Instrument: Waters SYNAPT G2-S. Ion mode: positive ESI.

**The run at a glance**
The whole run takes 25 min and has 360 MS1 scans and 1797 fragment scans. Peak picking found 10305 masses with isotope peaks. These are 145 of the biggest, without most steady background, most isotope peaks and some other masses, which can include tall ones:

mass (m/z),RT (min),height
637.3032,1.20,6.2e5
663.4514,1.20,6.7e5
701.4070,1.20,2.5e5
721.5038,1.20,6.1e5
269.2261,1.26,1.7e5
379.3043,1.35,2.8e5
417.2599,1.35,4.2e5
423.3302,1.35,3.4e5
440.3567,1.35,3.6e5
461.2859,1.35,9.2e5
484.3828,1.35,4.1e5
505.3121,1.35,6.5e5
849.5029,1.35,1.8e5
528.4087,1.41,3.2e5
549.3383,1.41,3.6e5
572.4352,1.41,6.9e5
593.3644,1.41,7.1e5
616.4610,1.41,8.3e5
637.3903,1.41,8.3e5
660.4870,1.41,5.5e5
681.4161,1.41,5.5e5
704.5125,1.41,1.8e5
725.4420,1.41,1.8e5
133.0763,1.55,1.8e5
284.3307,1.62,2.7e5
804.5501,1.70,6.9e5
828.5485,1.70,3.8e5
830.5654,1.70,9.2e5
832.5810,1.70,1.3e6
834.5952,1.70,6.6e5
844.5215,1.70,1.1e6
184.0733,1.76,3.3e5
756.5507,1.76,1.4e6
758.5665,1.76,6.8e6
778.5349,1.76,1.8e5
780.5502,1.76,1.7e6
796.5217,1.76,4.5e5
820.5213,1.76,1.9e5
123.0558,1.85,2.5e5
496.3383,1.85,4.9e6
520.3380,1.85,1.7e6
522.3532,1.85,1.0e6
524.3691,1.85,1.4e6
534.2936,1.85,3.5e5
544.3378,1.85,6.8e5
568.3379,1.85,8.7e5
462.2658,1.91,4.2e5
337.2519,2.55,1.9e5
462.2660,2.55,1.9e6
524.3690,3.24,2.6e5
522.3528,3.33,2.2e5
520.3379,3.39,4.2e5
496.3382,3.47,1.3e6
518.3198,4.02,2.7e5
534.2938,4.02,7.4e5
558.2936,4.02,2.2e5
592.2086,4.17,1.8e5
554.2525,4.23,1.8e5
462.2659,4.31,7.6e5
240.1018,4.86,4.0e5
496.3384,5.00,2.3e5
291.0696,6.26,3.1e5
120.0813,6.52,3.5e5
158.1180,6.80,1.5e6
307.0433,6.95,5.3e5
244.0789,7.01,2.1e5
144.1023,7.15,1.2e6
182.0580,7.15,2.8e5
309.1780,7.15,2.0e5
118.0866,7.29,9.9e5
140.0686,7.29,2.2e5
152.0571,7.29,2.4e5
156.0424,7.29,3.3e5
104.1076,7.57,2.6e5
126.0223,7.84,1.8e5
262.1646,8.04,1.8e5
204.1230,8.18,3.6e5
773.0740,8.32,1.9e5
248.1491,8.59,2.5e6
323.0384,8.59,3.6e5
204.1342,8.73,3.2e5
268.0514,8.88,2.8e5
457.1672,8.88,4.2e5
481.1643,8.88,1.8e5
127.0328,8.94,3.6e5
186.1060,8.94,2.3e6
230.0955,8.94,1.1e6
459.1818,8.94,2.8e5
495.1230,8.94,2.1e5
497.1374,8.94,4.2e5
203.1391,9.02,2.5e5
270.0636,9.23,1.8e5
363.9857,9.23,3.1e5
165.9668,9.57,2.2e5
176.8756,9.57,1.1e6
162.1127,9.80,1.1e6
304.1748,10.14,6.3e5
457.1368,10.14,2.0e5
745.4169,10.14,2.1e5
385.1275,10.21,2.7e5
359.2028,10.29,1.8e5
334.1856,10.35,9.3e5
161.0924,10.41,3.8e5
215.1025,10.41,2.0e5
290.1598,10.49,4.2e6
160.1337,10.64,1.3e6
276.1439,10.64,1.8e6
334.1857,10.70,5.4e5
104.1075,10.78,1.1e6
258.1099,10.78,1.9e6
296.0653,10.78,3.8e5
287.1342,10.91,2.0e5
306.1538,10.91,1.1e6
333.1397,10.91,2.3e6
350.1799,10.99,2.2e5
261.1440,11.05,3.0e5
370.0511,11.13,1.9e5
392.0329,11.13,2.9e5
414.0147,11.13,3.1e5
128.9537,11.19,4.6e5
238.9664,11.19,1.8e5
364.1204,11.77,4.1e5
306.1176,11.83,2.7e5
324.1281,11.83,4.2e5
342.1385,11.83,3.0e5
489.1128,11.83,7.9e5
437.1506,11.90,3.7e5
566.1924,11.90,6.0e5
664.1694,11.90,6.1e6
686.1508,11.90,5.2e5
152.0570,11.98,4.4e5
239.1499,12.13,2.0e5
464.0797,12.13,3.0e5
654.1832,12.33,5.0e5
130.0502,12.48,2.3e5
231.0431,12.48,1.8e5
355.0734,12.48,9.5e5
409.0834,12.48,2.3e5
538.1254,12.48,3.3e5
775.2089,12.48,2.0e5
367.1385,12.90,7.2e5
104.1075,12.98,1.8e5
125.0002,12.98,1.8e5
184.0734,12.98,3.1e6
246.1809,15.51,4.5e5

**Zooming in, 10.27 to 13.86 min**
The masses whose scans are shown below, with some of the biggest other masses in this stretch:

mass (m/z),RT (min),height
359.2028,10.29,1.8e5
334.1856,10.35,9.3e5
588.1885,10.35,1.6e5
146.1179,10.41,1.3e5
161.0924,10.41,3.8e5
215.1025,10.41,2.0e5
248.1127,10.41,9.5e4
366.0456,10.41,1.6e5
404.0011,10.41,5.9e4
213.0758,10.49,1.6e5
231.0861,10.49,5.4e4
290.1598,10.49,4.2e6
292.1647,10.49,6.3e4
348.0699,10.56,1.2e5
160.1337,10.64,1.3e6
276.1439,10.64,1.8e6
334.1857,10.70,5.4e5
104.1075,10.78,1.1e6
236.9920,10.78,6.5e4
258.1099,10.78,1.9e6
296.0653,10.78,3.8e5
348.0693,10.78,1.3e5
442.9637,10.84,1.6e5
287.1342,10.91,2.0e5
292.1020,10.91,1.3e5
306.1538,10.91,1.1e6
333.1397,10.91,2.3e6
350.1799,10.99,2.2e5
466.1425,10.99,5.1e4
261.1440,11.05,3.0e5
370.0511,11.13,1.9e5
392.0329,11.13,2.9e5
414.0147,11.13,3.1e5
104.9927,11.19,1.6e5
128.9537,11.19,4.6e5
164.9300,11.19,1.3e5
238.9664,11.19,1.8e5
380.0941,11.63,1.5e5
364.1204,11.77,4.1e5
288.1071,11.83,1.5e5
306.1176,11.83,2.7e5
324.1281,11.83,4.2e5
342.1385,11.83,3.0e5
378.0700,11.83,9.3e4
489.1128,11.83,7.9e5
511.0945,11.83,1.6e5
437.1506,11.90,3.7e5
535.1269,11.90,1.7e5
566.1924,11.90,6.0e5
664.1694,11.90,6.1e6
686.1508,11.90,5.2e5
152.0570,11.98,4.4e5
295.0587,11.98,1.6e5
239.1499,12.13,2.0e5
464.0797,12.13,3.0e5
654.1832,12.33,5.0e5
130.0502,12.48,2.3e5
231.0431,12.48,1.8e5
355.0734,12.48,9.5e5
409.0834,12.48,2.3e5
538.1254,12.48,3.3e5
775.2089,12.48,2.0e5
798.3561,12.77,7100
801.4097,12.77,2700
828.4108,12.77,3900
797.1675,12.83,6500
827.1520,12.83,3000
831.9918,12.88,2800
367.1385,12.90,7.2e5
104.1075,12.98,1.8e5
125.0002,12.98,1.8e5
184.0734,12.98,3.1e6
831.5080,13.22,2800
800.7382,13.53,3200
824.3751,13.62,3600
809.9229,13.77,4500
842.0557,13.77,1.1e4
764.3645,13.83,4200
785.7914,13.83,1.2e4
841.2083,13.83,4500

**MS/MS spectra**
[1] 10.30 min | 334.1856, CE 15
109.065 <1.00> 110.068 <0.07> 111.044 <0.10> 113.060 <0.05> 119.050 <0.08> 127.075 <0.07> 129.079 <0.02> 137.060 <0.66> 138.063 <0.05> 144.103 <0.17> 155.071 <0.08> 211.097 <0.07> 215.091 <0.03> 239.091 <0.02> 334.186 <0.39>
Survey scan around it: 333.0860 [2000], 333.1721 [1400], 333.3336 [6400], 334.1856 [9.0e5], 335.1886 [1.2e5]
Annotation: A weak lead: CAR 8:1;O3, C15H27NO7, [M+H]+.
Assigned peaks: 109.065 C7H9O+ | 111.044 C6H7O2+ | 113.060 C6H9O2+ | 119.050 C8H7O+ | 127.075 C7H11O2+ | 137.060 C8H9O2+ | 144.103 C7H14NO2+ | 155.071 C8H11O3+ | 334.186 C15H28NO7+ (precursor)

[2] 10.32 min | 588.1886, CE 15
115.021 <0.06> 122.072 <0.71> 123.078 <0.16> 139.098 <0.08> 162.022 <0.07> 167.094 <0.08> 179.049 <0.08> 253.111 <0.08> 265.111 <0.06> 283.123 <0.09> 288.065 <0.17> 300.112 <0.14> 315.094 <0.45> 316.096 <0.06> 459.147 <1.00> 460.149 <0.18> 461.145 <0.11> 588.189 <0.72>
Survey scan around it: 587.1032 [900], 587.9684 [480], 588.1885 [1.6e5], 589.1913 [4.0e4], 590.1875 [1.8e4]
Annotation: Likely formula C22H33N7O8S2 ([M+H]+, ion C22H34N7O8S2+).
Assigned peaks: 115.021 C5H7OS+ | 122.072 C6H8N3+ | 139.098 C6H11N4+ | 162.022 C5H8NO3S+ | 167.094 C7H11N4O+ | 265.111 C11H21O5S+ | 300.112 C10H22NO7S+ | 459.147 C20H23N6O5S+ | 588.189 C22H34N7O8S2+ (precursor)
Possible structures for C22H33N7O8S2 [M+H]+ (probability): CC(=C(CCO)SSCC(NC(=O)CCC(N)C(=O)O)C(=O)NCC(=O)O)N(C=O)Cc1cnc(C)nc1N (in silico) (0.15) | other (0.85)

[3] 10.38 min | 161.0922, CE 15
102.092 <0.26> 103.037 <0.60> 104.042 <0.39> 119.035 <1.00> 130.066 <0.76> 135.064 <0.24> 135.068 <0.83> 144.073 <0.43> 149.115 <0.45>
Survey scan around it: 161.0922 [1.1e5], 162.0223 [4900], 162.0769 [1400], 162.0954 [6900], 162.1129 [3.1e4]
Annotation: Ion formula probably C6H13N2O3+. A better scan would help confirm this. Some main peaks are unassigned, so the spectrum may be mixed.

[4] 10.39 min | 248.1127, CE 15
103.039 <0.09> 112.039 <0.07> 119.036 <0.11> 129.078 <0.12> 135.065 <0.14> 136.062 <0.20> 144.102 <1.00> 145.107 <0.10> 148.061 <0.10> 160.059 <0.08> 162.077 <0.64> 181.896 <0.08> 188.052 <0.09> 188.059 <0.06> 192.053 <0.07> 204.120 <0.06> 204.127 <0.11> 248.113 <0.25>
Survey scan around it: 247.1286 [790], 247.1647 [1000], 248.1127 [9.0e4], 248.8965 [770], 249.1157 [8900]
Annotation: Ion formula probably C10H18NO6+. A better scan would help confirm this.
Assigned peaks: 103.039 C4H7O3+ | 112.039 C5H6NO2+ | 135.065 C5H11O4+ | 144.102 C7H14NO2+ | 148.061 C5H10NO4+ | 162.077 C6H12NO4+ | 248.113 C10H18NO6+ (precursor)
Possible structures for C10H17NO6 [M+H]+ (probability): Malonylcarnitine, C[N+](C)(C)CC(CC(=O)[O-])OC(=O)CC(=O)O (0.14) | 4-(2-carboxyacetyl)oxy-2-(propylamino)butanoic acid, CCCNC(CCOC(=O)CC(=O)O)C(=O)O (0.03) | other (0.83)

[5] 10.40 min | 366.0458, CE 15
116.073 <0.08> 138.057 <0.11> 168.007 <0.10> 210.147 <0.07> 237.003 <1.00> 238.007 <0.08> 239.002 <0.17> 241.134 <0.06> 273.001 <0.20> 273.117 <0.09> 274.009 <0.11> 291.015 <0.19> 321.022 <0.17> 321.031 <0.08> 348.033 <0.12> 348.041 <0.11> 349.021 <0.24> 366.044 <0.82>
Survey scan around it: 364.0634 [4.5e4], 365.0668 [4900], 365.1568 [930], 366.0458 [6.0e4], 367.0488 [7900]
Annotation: Precursor loses NH3 to 349.021, C2H5NO2 to 291.015.

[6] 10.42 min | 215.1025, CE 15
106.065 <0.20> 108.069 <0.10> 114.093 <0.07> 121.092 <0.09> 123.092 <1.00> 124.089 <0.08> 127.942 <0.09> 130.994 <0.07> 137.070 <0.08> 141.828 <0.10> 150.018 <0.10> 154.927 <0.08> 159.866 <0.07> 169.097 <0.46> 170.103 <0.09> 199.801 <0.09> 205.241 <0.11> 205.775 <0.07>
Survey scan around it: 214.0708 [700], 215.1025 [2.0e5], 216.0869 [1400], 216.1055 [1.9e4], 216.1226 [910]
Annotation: Ion formula probably C9H15N2O4+.
Assigned peaks: 106.065 C7H8N+ | 123.092 C7H11N2+ | 169.097 C8H13N2O2+

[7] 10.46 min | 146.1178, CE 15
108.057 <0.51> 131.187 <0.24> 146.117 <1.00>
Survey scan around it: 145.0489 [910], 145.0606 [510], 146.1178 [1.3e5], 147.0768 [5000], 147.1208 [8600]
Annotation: Ion formula probably C7H16NO2+. A better scan would help confirm this.

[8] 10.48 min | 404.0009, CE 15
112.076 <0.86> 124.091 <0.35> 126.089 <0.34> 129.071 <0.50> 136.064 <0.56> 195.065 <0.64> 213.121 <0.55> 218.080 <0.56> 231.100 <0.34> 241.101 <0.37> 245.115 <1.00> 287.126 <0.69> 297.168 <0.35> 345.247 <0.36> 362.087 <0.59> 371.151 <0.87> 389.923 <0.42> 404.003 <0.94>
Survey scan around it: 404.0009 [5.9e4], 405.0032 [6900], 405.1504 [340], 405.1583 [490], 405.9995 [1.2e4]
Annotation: Fragments with one fitting formula: 112.076 C6H10NO+.

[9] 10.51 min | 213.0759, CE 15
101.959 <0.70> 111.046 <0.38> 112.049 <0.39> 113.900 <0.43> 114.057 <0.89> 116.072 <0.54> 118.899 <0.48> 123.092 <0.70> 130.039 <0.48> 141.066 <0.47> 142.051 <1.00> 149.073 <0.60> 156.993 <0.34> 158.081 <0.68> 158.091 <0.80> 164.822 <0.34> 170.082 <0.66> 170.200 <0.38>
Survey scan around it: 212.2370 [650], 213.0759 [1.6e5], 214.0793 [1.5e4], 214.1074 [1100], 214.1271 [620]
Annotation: Fragments with one fitting formula: 141.066 C6H9N2O2+.

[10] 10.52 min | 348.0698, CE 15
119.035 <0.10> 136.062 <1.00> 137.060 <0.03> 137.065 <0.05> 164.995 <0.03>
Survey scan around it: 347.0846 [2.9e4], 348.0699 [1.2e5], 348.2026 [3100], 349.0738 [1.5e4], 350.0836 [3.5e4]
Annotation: [M+H]+ of C10H14N5O7P; probably adenosine 5'-monophosphate, Nc1ncnc2c1ncn2C1OC(COP(=O)(O)O)C(O)C1O or a near isomer.
Assigned peaks: 119.035 C5H3N4+ | 136.062 C5H6N5+
Possible structures for C10H14N5O7P [M+H]+ (probability): adenosine 5'-monophosphate, Nc1ncnc2c1ncn2C1OC(COP(=O)(O)O)C(O)C1O (0.30) | 3'-AMP, Nc1ncnc2c1ncn2C1OC(CO)C(OP(=O)(O)O)C1O (0.05) | 2'-Adenylic acid, Nc1ncnc2c1ncn2C1OC(CO)C(O)C1OP(=O)(O)O (0.04) | other (0.61)

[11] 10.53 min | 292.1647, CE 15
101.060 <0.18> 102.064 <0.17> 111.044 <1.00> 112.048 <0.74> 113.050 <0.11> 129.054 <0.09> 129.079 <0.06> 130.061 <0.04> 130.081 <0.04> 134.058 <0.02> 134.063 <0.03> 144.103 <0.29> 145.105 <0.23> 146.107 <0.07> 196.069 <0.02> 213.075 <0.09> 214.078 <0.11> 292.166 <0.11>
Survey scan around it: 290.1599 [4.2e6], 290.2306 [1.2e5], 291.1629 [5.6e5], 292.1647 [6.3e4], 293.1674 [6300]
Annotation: Ion formula probably C15H22N3O3+.
Assigned peaks: 101.060 C5H9O2+ | 111.044 C6H7O2+ | 129.054 C6H9O3+ | 130.061 C4H8N3O2+ | 144.103 C7H14NO2+ | 292.166 C15H22N3O3+ (precursor)

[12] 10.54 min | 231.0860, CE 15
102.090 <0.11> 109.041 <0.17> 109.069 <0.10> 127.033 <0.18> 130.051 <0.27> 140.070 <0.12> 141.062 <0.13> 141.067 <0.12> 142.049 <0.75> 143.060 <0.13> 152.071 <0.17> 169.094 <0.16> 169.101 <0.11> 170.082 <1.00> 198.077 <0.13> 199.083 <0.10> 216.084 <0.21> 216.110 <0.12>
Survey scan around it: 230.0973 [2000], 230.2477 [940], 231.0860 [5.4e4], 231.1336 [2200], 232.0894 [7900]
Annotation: Fragments with one fitting formula: 170.082 C8H12NO3+, 152.071 C8H10NO2+, 143.060 C9H7N2+.

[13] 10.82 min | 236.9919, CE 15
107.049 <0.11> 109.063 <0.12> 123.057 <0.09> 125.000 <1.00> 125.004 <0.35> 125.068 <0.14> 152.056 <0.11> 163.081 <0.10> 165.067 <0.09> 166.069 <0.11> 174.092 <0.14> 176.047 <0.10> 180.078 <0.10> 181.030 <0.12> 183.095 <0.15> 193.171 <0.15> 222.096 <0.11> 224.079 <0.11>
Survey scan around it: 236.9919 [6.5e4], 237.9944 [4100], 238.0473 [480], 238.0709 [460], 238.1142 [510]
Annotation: No annotation.

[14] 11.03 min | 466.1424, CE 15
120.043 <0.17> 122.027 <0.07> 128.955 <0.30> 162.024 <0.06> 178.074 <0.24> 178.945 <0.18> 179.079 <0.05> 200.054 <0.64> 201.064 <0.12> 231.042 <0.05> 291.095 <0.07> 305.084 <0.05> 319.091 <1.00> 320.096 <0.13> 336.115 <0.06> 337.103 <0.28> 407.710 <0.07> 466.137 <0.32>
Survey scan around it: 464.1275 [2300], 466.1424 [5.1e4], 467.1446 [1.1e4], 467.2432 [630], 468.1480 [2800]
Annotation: Likely formula C19H21N7O6 ([M+Na]+, ion C19H21N7NaO6+).
Assigned peaks: 120.043 C5H7NNaO+ | 178.074 C9H10N2O2+• | 201.064 C9H10N2NaO2+ | 291.095 C12H16N2NaO5+ | 319.091 C13H16N2NaO6+ | 337.103 C14H14N6NaO3+
Possible structures for C19H21N7O6 [M+Na]+ (probability): Dihydrofolic acid, Nc1nc(=O)c2c([nH]1)NCC(CNc1ccc(C(=O)NC(CCC(=O)O)C(=O)O)cc1)=N2 (0.44) | other (0.56)

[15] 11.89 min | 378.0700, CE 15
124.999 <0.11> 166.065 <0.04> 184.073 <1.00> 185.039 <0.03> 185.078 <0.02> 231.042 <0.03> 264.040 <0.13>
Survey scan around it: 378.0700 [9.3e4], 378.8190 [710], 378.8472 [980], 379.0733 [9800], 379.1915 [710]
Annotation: No annotation.

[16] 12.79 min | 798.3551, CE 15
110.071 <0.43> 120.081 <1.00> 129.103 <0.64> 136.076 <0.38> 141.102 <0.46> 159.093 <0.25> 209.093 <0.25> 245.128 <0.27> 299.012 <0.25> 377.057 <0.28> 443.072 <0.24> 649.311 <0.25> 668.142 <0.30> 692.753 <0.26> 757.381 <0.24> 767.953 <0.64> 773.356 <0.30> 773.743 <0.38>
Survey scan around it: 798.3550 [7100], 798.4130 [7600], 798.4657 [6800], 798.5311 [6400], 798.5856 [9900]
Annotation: Fragments with one fitting formula: 136.076 C8H10NO+, 129.103 C6H13N2O+, 120.081 C8H10N+, 110.071 C5H8N3+. Often a marker: 136.076 (tyrosine immonium), 120.081 (phenylalanine immonium), 110.071 (histidine immonium); isomers are possible. The spectrum may be mixed.

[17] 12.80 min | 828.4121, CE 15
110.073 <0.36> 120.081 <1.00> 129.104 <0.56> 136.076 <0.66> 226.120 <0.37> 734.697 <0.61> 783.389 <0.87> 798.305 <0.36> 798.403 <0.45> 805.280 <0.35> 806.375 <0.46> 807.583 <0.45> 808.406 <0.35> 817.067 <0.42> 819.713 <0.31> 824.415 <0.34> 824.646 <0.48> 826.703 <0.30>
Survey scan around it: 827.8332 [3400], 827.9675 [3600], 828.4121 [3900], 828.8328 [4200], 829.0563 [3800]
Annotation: Fragments with one fitting formula: 136.076 C8H10NO+, 120.081 C8H10N+. Often a marker: 136.076 (tyrosine immonium), 120.081 (phenylalanine immonium); isomers are possible. The spectrum may be mixed.

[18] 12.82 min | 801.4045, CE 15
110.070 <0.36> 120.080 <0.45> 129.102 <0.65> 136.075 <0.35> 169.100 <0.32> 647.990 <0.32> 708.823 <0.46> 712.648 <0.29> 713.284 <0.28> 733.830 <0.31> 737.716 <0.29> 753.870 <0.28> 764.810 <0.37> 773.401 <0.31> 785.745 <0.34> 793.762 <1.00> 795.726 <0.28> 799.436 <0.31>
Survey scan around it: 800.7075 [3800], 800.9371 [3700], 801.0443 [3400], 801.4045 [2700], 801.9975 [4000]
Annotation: Fragments with one fitting formula: 129.102 C6H13N2O+. The spectrum may be mixed.

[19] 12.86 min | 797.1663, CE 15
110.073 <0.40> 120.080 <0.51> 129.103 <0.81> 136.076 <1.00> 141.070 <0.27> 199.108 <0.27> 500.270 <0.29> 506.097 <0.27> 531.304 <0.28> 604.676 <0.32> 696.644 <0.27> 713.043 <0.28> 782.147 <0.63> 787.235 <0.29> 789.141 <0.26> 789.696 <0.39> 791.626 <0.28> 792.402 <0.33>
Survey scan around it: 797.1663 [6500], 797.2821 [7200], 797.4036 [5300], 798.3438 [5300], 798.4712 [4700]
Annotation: Fragments with one fitting formula: 141.070 C11H9+, 136.076 C8H10NO+. Often a marker: 136.076 (tyrosine immonium); isomers are possible. The spectrum may be mixed.

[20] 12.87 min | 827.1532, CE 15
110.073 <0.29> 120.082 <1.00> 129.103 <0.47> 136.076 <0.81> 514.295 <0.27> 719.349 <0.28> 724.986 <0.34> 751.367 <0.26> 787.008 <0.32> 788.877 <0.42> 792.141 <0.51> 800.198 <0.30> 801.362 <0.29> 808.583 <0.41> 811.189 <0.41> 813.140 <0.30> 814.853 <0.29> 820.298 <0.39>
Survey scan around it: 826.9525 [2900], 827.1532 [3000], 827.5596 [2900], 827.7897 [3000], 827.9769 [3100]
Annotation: Fragments with one fitting formula: 136.076 C8H10NO+, 129.103 C6H13N2O+, 120.082 C8H10N+. Often a marker: 136.076 (tyrosine immonium), 120.082 (phenylalanine immonium); isomers are possible. The spectrum may be mixed.

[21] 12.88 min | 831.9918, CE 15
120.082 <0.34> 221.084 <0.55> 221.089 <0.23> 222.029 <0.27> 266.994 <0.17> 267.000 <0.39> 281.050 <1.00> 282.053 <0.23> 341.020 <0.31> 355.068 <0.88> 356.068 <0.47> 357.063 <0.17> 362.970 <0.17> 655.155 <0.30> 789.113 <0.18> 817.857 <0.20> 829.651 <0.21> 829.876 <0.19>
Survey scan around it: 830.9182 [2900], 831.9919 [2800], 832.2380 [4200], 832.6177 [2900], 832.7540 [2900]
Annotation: Fragments with one fitting formula: 120.082 C8H10N+. Often a marker: 120.082 (phenylalanine immonium); isomers are possible. The spectrum may be mixed.

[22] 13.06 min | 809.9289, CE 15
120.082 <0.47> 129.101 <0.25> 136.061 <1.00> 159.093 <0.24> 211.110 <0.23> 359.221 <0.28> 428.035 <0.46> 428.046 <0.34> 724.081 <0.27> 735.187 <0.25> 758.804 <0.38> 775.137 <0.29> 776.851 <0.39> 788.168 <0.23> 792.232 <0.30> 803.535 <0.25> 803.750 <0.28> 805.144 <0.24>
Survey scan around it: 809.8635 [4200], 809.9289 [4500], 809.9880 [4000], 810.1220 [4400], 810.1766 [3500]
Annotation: No confident match or formula. The spectrum may be mixed.

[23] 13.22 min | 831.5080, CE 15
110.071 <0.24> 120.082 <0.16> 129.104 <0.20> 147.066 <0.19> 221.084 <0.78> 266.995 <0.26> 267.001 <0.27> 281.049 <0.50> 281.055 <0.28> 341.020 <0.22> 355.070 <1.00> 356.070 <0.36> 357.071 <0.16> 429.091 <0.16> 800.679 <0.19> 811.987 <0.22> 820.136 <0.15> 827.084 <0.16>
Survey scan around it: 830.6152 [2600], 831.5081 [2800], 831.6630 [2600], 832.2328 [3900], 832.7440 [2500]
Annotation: Fragments with one fitting formula: 120.082 C8H10N+, 110.071 C5H8N3+. Often a marker: 120.082 (phenylalanine immonium), 110.071 (histidine immonium); isomers are possible. The spectrum may be mixed.

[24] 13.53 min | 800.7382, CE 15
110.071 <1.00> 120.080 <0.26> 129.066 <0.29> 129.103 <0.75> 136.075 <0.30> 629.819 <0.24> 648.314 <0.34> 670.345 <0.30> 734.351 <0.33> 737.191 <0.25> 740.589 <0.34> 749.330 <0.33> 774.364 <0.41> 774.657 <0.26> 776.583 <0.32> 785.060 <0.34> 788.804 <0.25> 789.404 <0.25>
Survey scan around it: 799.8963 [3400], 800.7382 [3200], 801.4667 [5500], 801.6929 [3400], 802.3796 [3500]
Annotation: Fragments with one fitting formula: 129.103 C6H13N2O+, 129.066 C5H9N2O2+, 120.080 C8H10N+, 110.071 C5H8N3+. Often a marker: 120.080 (phenylalanine immonium), 110.071 (histidine immonium); isomers are possible. The spectrum may be mixed.

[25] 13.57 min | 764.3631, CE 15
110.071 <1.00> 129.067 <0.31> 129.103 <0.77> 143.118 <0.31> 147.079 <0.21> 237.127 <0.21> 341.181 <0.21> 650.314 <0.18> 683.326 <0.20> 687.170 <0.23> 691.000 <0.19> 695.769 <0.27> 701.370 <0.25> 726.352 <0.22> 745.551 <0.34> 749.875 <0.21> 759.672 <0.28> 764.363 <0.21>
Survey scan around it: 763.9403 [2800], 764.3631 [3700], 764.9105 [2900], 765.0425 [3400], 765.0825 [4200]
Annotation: Fragments with one fitting formula: 143.118 C7H15N2O+, 129.103 C6H13N2O+, 110.071 C5H8N3+. Often a marker: 110.071 (histidine immonium); isomers are possible. The spectrum may be mixed.

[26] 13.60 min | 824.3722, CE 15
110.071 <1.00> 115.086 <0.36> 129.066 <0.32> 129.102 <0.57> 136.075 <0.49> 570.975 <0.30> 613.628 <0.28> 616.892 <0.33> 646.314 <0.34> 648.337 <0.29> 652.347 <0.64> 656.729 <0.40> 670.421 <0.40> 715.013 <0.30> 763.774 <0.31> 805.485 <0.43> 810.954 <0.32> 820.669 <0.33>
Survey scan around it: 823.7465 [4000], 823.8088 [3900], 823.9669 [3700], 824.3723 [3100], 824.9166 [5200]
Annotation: Fragments with one fitting formula: 129.066 C5H9N2O2+, 110.071 C5H8N3+. Often a marker: 110.071 (histidine immonium); isomers are possible. The spectrum may be mixed.

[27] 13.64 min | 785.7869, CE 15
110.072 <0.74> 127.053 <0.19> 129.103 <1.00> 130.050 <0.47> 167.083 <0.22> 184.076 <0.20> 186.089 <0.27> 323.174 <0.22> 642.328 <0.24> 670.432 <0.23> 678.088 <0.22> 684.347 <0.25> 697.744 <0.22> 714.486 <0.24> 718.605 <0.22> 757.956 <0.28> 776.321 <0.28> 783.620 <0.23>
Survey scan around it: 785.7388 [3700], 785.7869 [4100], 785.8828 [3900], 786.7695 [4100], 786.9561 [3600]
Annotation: Fragments with one fitting formula: 130.050 C5H8NO3+, 129.103 C6H13N2O+, 110.072 C5H8N3+. Often a marker: 110.072 (histidine immonium); isomers are possible. The spectrum may be mixed.

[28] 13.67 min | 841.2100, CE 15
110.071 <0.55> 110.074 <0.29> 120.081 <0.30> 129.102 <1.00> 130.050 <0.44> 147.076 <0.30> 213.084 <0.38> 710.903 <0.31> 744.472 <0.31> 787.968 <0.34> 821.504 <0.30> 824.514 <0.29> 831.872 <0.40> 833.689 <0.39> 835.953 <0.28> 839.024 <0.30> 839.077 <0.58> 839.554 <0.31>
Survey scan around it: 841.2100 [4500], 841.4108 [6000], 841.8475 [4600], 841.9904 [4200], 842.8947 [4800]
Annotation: Fragments with one fitting formula: 147.076 C5H11N2O3+, 130.050 C5H8NO3+, 120.081 C8H10N+. Often a marker: 120.081 (phenylalanine immonium); isomers are possible. The spectrum may be mixed.

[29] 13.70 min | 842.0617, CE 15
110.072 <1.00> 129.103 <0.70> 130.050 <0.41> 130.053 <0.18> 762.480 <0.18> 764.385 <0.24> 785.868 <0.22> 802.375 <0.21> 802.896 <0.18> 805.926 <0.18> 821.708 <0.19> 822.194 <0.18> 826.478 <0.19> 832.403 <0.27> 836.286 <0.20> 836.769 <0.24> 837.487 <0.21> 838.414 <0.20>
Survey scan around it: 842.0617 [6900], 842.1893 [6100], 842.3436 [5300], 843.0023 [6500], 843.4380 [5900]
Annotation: Fragments with one fitting formula: 130.050 C5H8NO3+, 110.072 C5H8N3+. Often a marker: 110.072 (histidine immonium); isomers are possible. The spectrum may be mixed.

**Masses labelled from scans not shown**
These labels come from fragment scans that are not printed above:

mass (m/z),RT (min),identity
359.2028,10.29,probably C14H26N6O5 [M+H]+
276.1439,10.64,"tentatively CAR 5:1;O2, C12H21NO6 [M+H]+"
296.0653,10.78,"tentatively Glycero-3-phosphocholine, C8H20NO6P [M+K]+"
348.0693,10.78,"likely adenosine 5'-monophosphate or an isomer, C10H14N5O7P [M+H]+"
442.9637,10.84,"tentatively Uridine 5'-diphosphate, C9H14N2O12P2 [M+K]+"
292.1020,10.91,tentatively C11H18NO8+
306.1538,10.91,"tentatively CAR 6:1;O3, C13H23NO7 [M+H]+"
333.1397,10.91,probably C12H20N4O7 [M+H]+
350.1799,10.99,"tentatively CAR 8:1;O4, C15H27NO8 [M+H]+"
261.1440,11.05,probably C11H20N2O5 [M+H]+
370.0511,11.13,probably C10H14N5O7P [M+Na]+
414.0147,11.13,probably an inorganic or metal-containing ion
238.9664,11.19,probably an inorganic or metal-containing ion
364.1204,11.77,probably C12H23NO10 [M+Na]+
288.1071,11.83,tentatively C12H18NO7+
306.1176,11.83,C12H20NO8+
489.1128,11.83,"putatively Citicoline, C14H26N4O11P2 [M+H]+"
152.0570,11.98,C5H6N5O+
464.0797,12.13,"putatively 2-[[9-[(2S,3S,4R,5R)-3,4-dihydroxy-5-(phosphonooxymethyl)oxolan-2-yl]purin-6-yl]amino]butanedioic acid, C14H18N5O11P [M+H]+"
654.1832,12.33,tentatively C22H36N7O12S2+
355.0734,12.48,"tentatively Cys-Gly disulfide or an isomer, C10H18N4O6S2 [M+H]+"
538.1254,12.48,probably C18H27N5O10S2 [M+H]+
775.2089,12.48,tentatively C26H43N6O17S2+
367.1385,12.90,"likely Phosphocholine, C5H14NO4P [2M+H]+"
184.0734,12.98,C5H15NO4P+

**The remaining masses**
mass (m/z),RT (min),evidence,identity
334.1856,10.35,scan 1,"tentatively CAR 8:1;O3, C15H27NO7 [M+H]+"
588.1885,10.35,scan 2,probably C22H33N7O8S2 [M+H]+
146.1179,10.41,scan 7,tentatively C7H16NO2+
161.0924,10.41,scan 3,tentatively C6H13N2O3+ (the spectrum may be mixed)
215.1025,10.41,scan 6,tentatively C9H15N2O4+
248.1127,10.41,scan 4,tentatively C10H18NO6+
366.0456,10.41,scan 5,unknown
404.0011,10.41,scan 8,unknown
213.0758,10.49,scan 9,unknown
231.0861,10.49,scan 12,unknown
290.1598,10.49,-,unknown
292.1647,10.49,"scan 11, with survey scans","probably an isotope peak of 290.1598, and not the ion that its scan alone suggests"
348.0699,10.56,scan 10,"likely adenosine 5'-monophosphate or an isomer, C10H14N5O7P [M+H]+"
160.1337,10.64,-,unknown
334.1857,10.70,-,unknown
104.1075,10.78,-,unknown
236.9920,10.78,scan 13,unknown
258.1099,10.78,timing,probably [M+H]+ of the molecule that gives 296.0653 (tentatively Glycero-3-phosphocholine)
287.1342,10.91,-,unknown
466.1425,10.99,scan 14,probably C19H21N7O6 [M+Na]+
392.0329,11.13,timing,probably [M+2Na-H]+ of the molecule that gives 370.0511 (C10H14N5O7P)
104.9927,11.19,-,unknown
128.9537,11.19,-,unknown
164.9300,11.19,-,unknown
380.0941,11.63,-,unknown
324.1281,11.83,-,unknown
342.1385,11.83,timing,probably [M+H]+ of the molecule that gives 364.1204 (C12H23NO10)
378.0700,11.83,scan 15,unknown
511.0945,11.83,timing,probably [M+Na]+ of the molecule that gives 489.1128 (putatively Citicoline)
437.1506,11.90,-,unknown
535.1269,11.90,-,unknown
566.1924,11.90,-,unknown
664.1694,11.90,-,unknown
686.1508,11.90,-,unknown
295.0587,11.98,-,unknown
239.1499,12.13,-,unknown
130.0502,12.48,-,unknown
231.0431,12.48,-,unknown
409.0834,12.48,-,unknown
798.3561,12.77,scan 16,unknown
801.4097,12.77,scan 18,unknown
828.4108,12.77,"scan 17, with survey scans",probably an isotope peak of 827.9058
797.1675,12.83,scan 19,unknown
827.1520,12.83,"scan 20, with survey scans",probably an isotope peak of 826.8260
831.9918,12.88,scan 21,unknown
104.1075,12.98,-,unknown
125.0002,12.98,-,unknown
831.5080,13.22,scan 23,unknown
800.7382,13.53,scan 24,unknown
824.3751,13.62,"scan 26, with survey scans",probably an isotope peak of 824.0290
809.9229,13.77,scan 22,unknown
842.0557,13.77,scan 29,unknown
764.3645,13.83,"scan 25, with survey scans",probably an isotope peak of 763.3678
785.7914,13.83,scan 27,unknown
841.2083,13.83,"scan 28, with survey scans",probably an isotope peak of 840.5251

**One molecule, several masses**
- At 10.78 min, 2 masses probably come from one molecule, tentatively Glycero-3-phosphocholine (C8H20NO6P): 296.0653 [M+K]+ and 258.1099 [M+H]+.
- At 11.13 min, 2 masses probably come from one molecule, C10H14N5O7P: 370.0511 [M+Na]+ and 392.0329 [M+2Na-H]+.
- At 11.77 min, 2 masses probably come from one molecule, C12H23NO10: 364.1204 [M+Na]+ and 342.1385 [M+H]+.
- At 11.83 min, 2 masses probably come from one molecule, putatively Citicoline (C14H26N4O11P2): 489.1128 [M+H]+ and 511.0945 [M+Na]+.